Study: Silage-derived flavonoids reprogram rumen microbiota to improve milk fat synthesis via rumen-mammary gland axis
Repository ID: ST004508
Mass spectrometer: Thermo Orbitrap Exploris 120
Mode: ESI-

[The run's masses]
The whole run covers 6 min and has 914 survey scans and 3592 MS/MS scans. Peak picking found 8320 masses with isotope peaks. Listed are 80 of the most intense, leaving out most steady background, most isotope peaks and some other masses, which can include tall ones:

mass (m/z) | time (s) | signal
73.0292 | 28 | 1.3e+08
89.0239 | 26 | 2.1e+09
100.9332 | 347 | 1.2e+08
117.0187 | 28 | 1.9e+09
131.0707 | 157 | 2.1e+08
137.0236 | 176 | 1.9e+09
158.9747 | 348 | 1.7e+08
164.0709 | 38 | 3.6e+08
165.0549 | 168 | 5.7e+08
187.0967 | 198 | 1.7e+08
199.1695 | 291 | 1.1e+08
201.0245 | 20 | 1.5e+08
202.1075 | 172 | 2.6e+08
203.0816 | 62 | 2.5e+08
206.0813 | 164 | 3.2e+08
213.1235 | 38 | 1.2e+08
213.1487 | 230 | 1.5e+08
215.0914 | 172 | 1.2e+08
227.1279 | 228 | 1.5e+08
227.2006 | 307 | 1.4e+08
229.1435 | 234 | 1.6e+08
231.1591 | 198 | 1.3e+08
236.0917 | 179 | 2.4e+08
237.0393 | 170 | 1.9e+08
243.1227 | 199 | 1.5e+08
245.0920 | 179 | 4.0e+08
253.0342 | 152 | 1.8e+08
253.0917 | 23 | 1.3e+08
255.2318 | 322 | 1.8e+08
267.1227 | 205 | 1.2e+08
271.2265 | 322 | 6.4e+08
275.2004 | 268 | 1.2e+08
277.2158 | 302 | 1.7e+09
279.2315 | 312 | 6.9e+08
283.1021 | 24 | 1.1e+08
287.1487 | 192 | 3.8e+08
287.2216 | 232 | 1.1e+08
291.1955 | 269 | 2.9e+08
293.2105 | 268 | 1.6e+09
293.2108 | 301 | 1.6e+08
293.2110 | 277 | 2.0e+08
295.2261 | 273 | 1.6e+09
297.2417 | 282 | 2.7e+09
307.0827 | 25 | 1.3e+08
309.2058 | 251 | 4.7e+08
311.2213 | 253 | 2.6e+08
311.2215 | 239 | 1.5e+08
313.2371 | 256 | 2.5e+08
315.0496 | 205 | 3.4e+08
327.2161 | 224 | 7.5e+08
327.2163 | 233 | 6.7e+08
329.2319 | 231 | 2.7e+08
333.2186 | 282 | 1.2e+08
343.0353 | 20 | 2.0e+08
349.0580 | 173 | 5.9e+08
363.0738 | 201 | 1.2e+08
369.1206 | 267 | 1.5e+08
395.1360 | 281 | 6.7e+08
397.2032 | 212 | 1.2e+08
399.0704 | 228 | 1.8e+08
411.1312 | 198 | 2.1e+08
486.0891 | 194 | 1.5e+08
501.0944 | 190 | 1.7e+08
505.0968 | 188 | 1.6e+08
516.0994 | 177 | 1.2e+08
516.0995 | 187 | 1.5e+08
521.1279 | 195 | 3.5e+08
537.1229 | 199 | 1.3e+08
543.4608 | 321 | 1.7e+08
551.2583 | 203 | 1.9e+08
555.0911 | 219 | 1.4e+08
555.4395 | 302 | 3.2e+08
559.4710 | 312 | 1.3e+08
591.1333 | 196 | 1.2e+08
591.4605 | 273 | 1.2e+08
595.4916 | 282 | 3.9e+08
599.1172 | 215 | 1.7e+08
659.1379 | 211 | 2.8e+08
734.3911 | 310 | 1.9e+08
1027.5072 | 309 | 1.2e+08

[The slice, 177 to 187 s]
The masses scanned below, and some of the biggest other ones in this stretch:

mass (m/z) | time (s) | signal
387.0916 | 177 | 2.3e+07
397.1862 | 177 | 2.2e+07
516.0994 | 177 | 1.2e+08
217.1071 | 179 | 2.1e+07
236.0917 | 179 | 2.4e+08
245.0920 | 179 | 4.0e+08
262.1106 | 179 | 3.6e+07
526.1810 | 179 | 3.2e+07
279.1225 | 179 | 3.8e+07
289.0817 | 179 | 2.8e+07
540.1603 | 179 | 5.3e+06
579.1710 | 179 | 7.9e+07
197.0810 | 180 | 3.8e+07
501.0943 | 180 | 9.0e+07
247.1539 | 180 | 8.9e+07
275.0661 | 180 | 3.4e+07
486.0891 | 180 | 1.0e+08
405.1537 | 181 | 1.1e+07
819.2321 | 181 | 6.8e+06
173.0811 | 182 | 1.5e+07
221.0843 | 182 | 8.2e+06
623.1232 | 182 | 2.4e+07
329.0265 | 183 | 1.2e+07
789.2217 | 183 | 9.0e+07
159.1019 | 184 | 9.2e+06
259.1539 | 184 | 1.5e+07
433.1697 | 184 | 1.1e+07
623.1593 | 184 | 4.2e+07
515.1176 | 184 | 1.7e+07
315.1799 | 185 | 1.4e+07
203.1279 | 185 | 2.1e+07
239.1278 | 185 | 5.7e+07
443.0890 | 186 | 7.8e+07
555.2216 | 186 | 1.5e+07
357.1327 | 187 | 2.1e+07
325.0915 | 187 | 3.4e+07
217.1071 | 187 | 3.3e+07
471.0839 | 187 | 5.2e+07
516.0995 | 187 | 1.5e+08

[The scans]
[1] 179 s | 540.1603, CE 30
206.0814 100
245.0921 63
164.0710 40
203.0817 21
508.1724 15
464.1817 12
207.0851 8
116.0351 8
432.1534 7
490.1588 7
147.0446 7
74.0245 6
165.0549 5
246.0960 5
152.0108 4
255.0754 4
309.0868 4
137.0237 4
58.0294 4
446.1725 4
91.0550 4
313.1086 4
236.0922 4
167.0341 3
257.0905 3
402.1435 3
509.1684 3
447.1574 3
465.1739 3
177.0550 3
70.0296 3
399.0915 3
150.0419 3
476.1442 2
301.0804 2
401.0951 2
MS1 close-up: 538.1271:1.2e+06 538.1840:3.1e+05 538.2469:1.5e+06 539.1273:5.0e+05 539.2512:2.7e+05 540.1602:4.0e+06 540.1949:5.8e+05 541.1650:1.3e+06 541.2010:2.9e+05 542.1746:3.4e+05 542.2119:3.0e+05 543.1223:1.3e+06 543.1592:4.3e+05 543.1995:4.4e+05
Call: Fragments with one fitting formula: 116.0351 C4H6NO3-, 74.0245 C2H4NO2-.

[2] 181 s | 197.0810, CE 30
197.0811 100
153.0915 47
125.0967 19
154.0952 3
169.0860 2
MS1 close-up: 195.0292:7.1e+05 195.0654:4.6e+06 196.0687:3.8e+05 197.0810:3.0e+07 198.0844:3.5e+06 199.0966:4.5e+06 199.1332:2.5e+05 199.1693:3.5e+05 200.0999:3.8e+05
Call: Best ion formula, uncertain: C10H13O4-.
Fragment ions:
125.0967 C8H13O- loss of C2O3
153.0915 C9H13O2- loss of CO2
197.0811 precursor

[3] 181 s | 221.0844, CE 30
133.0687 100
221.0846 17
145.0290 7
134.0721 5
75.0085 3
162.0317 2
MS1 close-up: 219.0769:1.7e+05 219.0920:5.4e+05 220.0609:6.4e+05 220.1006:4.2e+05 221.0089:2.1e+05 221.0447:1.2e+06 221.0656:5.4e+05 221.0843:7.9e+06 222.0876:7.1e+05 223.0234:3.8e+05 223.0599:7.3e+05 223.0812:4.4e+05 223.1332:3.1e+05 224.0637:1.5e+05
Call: Ion C9H17O4S-, likely [M-H]- of C9H18O4S; structure open.
Fragment ions:
133.0687 C6H13OS- loss of C3H4O3
221.0846 precursor

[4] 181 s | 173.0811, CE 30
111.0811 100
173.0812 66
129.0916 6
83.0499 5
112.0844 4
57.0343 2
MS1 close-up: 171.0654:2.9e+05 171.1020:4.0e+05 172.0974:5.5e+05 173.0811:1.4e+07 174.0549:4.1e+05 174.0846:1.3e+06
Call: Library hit: Suberic acid; C8H14O4; [M-H]-; O=C(O)CCCCCCC(=O)O. Compound class: Lipids and lipid-like molecules / Fatty Acyls.
Fragment ions:
57.0343 C3H5O-
83.0499 C5H7O- loss of C3H6O3
111.0811 C7H11O- loss of CH2O3
129.0916 C7H13O2- loss of CO2
173.0812 precursor

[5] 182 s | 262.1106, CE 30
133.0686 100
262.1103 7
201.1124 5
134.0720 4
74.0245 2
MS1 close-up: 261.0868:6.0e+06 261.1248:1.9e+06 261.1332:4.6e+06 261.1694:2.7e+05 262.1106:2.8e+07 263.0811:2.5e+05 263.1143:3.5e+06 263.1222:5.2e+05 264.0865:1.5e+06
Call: Ion C11H20NO4S-, likely [M-H]- of C11H21NO4S; structure open. Class: Carboxylic acids and derivatives.
Fragment ions:
133.0686 C6H13OS-
201.1124 C10H17O4- loss of CH3NS
262.1103 precursor
Possible structures for C11H21NO4S [M-H]- (probability):
2-acetamido-3-(6-hydroxyhexylsulfanyl)propanoic acid, CC(=O)NC(CSCCCCCCO)C(=O)O: 0.46
something else: 0.54

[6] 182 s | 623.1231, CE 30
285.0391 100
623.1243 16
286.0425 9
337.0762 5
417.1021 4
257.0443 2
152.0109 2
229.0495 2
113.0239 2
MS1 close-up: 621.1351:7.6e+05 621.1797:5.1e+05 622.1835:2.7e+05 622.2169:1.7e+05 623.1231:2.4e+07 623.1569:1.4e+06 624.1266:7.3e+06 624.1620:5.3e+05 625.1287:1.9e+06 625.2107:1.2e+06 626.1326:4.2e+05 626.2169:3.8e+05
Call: Ion C27H27O17-, likely [M-H]- of C27H28O17; structure open. Class: Flavonoids.
Fragment ions:
285.0391 C15H9O6-
337.0762 C12H17O11-
623.1243 precursor

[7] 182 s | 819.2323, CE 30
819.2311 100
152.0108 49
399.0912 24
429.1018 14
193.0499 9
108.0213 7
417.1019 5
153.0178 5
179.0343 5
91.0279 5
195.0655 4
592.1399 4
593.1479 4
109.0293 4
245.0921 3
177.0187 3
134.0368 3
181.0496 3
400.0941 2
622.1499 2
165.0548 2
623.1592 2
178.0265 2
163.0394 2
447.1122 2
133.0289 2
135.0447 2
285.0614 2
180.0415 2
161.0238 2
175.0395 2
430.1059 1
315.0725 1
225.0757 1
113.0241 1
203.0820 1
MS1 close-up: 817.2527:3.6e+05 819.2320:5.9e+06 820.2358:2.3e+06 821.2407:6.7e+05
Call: Ion C38H43O20-, likely [M-H]- of C38H44O20; structure open.
Fragment ions:
108.0213 C6H4O2-•
109.0293 C6H5O2-
152.0108 C7H4O4-•
153.0178 C7H5O4-
163.0394 C9H7O3-
165.0548 C9H9O3-
177.0187 C9H5O4-
179.0343 C9H7O4-
181.0496 C9H9O4-
193.0499 C10H9O4-
195.0655 C10H11O4-
399.0912 C17H19O11-
417.1019 C17H21O12-
429.1018 C18H21O12-
447.1122 C18H23O13-
593.1479 C27H29O15-
623.1592 C28H31O16-
819.2311 precursor
Possible structures for C38H44O20 [M-H]- (probability):
COc1cc(C(O)C(CO)Oc2ccc(C=CC(=O)OCC3(O)COC(OC4C(Oc5ccc(O)c(C(=O)O)c5)OC(CO)C(O)C4O)C3O)cc2OC)ccc1O (in silico): 0.08
COc1cc(C=CC(=O)OCC2(O)COC(OC3C(Oc4ccc(O)c(C(=O)O)c4)OCC(O)C3O)C2O)ccc1OC(CO)C(O)c1cc(OC)c(O)c(OC)c1 (in silico): 0.04
something else: 0.88

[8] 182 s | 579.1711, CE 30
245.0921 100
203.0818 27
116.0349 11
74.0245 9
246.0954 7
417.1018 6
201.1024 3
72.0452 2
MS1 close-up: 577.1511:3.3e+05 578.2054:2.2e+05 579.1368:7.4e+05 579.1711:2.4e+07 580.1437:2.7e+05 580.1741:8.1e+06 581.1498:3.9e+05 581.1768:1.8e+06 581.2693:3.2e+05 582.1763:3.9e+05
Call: Ion formula C28H27N4O10-; adduct and structure open.
Fragment ions:
74.0245 C2H4NO2-
116.0349 C4H6NO3-
203.0818 C11H11N2O2-
245.0921 C13H13N2O3-

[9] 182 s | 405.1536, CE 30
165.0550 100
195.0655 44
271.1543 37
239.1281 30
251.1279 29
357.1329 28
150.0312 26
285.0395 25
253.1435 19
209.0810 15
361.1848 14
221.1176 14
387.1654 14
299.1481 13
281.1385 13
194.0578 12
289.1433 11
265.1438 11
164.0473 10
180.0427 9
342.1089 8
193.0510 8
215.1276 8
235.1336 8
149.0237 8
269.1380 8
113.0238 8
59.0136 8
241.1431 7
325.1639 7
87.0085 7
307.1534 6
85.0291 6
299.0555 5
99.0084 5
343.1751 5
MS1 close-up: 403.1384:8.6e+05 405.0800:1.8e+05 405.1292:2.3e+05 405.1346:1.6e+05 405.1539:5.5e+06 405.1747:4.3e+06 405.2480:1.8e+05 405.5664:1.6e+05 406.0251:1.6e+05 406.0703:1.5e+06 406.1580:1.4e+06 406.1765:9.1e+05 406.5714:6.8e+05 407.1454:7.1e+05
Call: Ion C21H25O8-, likely [M-H]- of C21H26O8; structure open.
Fragment ions:
59.0136 C2H3O2-
85.0291 C4H5O2-
87.0085 C3H3O3-
99.0084 C4H3O3-
113.0238 C5H5O3-
149.0237 C8H5O3-
150.0312 C8H6O3-•
164.0473 C9H8O3-•
165.0550 C9H9O3-
194.0578 C10H10O4-•
195.0655 C10H11O4-
209.0810 C11H13O4-
215.1276 C11H19O4-
221.1176 C13H17O3-
235.1336 C14H19O3-
239.1281 C13H19O4-
241.1431 C13H21O4-
251.1279 C14H19O4-
253.1435 C14H21O4-
265.1438 C15H21O4-
269.1380 C14H21O5-
281.1385 C15H21O5-
289.1433 C17H21O4-
307.1534 C17H23O5- loss of C4H2O3
357.1329 C20H21O6- loss of CH4O2
Possible structures for C21H26O8 [M-H]- (probability):
COc1cc(C(O)C(CO)Oc2c(OC)cc(C=CCO)cc2OC)ccc1O: 0.49
something else: 0.51

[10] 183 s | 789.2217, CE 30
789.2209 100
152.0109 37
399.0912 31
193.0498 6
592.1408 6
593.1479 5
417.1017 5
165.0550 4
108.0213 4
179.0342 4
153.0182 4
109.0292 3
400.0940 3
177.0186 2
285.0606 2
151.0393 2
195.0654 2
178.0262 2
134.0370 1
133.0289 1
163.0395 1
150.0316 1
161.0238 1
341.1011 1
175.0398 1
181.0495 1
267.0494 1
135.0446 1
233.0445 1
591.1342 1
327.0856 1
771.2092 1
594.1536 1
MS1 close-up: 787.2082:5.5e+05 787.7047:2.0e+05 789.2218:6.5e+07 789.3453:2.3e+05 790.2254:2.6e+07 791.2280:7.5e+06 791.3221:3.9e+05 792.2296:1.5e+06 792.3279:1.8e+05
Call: Ion C37H41O19-, likely [M-H]- of C37H42O19; structure open. Class: Lignan glycosides.
Fragment ions:
108.0213 C6H4O2-•
109.0292 C6H5O2-
151.0393 C8H7O3-
152.0109 C7H4O4-•
153.0182 C7H5O4-
165.0550 C9H9O3-
177.0186 C9H5O4-
179.0342 C9H7O4-
193.0498 C10H9O4-
195.0654 C10H11O4-
285.0606 C12H13O8-
399.0912 C17H19O11-
417.1017 C17H21O12-
592.1408 C27H28O15-•
593.1479 C27H29O15-
789.2209 precursor
Possible structures for C37H42O19 [M-H]- (probability):
COc1cc(C(O)C(CO)Oc2ccc(C=CC(=O)OCC3(O)COC(OC4C(Oc5ccc(O)c(C(=O)O)c5)OCC(O)C4O)C3O)cc2OC)ccc1O: 0.47
COc1cc(C(O)C(CO)Oc2ccc(C=CC(=O)OCC3(O)COC(OC4C(Oc5ccc(C(=O)O)c(O)c5)OCC(O)C4O)C3O)cc2OC)ccc1O: 0.04
something else: 0.49

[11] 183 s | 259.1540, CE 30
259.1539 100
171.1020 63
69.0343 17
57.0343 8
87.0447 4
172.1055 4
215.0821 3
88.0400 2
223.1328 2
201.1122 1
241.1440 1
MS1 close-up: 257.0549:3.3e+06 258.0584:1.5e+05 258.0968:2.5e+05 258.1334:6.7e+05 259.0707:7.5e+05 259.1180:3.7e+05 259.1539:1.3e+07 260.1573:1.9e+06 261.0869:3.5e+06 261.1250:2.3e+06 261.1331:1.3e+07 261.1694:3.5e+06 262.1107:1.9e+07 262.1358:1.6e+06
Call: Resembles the [M-H]- spectrum of FA 18:2;O3 (m/z 327.2177); the precursor differs by -C5H8. Likely C13H24O5, observed as [M-H]-. The link is tentative.
Fragment ions:
57.0343 C3H5O-
69.0343 C4H5O-
87.0447 C4H7O2-
171.1020 C9H15O3- loss of C4H8O2
201.1122 C10H17O4- loss of C3H6O
223.1328 C13H19O3- loss of 2 H2O
241.1440 C13H21O4- loss of H2O
259.1539 precursor

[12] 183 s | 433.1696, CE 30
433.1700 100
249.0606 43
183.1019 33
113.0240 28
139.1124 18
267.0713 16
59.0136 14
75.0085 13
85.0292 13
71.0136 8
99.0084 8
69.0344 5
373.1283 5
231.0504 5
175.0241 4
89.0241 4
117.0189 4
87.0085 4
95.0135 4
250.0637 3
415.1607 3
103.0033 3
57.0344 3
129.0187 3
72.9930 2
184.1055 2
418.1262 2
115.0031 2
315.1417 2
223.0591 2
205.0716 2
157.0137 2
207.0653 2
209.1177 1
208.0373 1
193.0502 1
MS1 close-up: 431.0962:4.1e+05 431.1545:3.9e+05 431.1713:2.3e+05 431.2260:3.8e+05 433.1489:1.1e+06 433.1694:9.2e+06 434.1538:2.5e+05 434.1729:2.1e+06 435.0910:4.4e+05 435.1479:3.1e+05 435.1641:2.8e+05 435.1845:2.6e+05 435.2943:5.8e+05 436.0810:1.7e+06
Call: Ion formula C19H29O11-; adduct and structure open.
Fragment ions:
57.0344 C3H5O-
59.0136 C2H3O2-
69.0344 C4H5O-
71.0136 C3H3O2-
72.9930 C2HO3-
75.0085 C2H3O3-
85.0292 C4H5O2-
87.0085 C3H3O3-
89.0241 C3H5O3-
95.0135 C5H3O2-
99.0084 C4H3O3-
103.0033 C3H3O4-
113.0240 C5H5O3-
115.0031 C4H3O4-
117.0189 C4H5O4-
129.0187 C5H5O4-
139.1124 C9H15O-
175.0241 C6H7O6-
183.1019 C10H15O3-
231.0504 C9H11O7-
249.0606 C9H13O8-
267.0713 C9H15O9-
433.1700 precursor

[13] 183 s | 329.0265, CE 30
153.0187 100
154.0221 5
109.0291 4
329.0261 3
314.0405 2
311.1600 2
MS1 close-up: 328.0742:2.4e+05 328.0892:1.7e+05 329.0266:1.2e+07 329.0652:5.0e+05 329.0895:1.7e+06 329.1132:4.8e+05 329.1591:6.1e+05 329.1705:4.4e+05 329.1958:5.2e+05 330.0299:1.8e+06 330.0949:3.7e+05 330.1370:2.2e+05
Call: Candidate ion formulas, none certain: C10H18O6PS2-, score 0.13.

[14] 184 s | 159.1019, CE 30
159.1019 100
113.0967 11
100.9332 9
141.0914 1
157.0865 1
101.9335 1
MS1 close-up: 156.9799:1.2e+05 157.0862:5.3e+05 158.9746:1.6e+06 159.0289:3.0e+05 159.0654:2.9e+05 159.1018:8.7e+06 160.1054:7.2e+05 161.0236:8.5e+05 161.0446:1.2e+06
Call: Ion formula C8H15O3-; adduct and structure open.
Fragment ions:
113.0967 C7H13O- loss of CH2O2
141.0914 C8H13O2- loss of H2O
159.1019 precursor

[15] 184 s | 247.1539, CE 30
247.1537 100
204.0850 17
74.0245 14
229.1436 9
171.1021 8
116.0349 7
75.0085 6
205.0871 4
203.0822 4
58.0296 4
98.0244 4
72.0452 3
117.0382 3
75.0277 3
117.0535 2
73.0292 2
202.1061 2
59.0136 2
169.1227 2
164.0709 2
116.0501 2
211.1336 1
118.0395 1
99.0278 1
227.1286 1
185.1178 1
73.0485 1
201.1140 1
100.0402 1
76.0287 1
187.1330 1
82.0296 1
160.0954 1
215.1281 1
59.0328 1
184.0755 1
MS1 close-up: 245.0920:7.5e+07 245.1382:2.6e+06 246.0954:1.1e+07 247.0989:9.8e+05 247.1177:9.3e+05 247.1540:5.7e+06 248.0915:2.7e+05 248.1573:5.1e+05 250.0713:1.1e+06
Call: Ion C12H23O5-, likely [M-H]- of C12H24O5; structure open.

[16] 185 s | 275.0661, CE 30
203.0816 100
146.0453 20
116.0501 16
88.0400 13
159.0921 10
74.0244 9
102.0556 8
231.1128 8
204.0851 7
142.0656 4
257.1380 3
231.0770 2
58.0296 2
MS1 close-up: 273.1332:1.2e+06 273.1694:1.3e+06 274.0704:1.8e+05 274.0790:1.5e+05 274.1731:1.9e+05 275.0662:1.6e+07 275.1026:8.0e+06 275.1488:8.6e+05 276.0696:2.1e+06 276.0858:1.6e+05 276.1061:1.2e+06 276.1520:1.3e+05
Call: Ion C13H11N2O5-, likely [M-H]- of C13H12N2O5; structure open. Class: Carboxylic acids and derivatives.
Fragment ions:
74.0244 C2H4NO2-
88.0400 C3H6NO2-
116.0501 C8H6N-
159.0921 C10H11N2-
203.0816 C11H11N2O2- loss of C2O3
Possible structures for C13H12N2O5 [M-H]- (probability):
O=C(O)C(=O)NC(Cc1c[nH]c2ccccc12)C(=O)O (in silico): 0.19
something else: 0.81

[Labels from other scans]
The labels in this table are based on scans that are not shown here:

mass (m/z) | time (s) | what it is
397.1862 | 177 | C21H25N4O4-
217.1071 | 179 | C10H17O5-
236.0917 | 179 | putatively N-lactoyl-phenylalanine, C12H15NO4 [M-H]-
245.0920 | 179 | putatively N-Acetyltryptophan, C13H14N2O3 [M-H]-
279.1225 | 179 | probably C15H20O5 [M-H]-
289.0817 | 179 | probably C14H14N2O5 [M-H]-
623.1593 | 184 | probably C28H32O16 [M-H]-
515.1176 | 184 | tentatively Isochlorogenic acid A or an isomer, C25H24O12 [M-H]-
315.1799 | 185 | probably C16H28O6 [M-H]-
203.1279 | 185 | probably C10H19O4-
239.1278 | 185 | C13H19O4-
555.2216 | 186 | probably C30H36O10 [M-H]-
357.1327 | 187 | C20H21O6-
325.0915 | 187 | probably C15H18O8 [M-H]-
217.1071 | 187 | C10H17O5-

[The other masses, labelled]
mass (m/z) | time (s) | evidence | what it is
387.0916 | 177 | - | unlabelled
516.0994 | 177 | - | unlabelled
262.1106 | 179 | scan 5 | probably C11H21NO4S [M-H]-
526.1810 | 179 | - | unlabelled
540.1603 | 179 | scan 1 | unlabelled
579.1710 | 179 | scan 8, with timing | probably [2M-H]- of the molecule that gives 289.0817 (C14H14N2O5)
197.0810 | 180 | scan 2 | tentatively C10H13O4-
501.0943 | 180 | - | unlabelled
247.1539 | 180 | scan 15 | probably C12H24O5 [M-H]-
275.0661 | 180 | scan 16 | probably C13H12N2O5 [M-H]-
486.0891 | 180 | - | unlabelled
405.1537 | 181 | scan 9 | probably C21H26O8 [M-H]-
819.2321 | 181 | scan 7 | probably C38H44O20 [M-H]-
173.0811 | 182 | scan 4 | putatively Suberic acid, C8H14O4 [M-H]-
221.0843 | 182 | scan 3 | probably C9H18O4S [M-H]-
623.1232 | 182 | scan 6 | probably C27H28O17 [M-H]-
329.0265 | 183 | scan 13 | unlabelled
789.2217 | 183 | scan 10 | probably C37H42O19 [M-H]-
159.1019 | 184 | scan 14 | C8H15O3-
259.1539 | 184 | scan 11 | probably C13H24O5 [M-H]-
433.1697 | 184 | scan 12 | C19H29O11-
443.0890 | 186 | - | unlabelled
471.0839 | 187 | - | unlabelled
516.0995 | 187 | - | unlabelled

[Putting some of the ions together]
- At 179 s, 2 masses probably come from one molecule, C14H14N2O5: 289.0817 [M-H]- and 579.1710 [2M-H]-.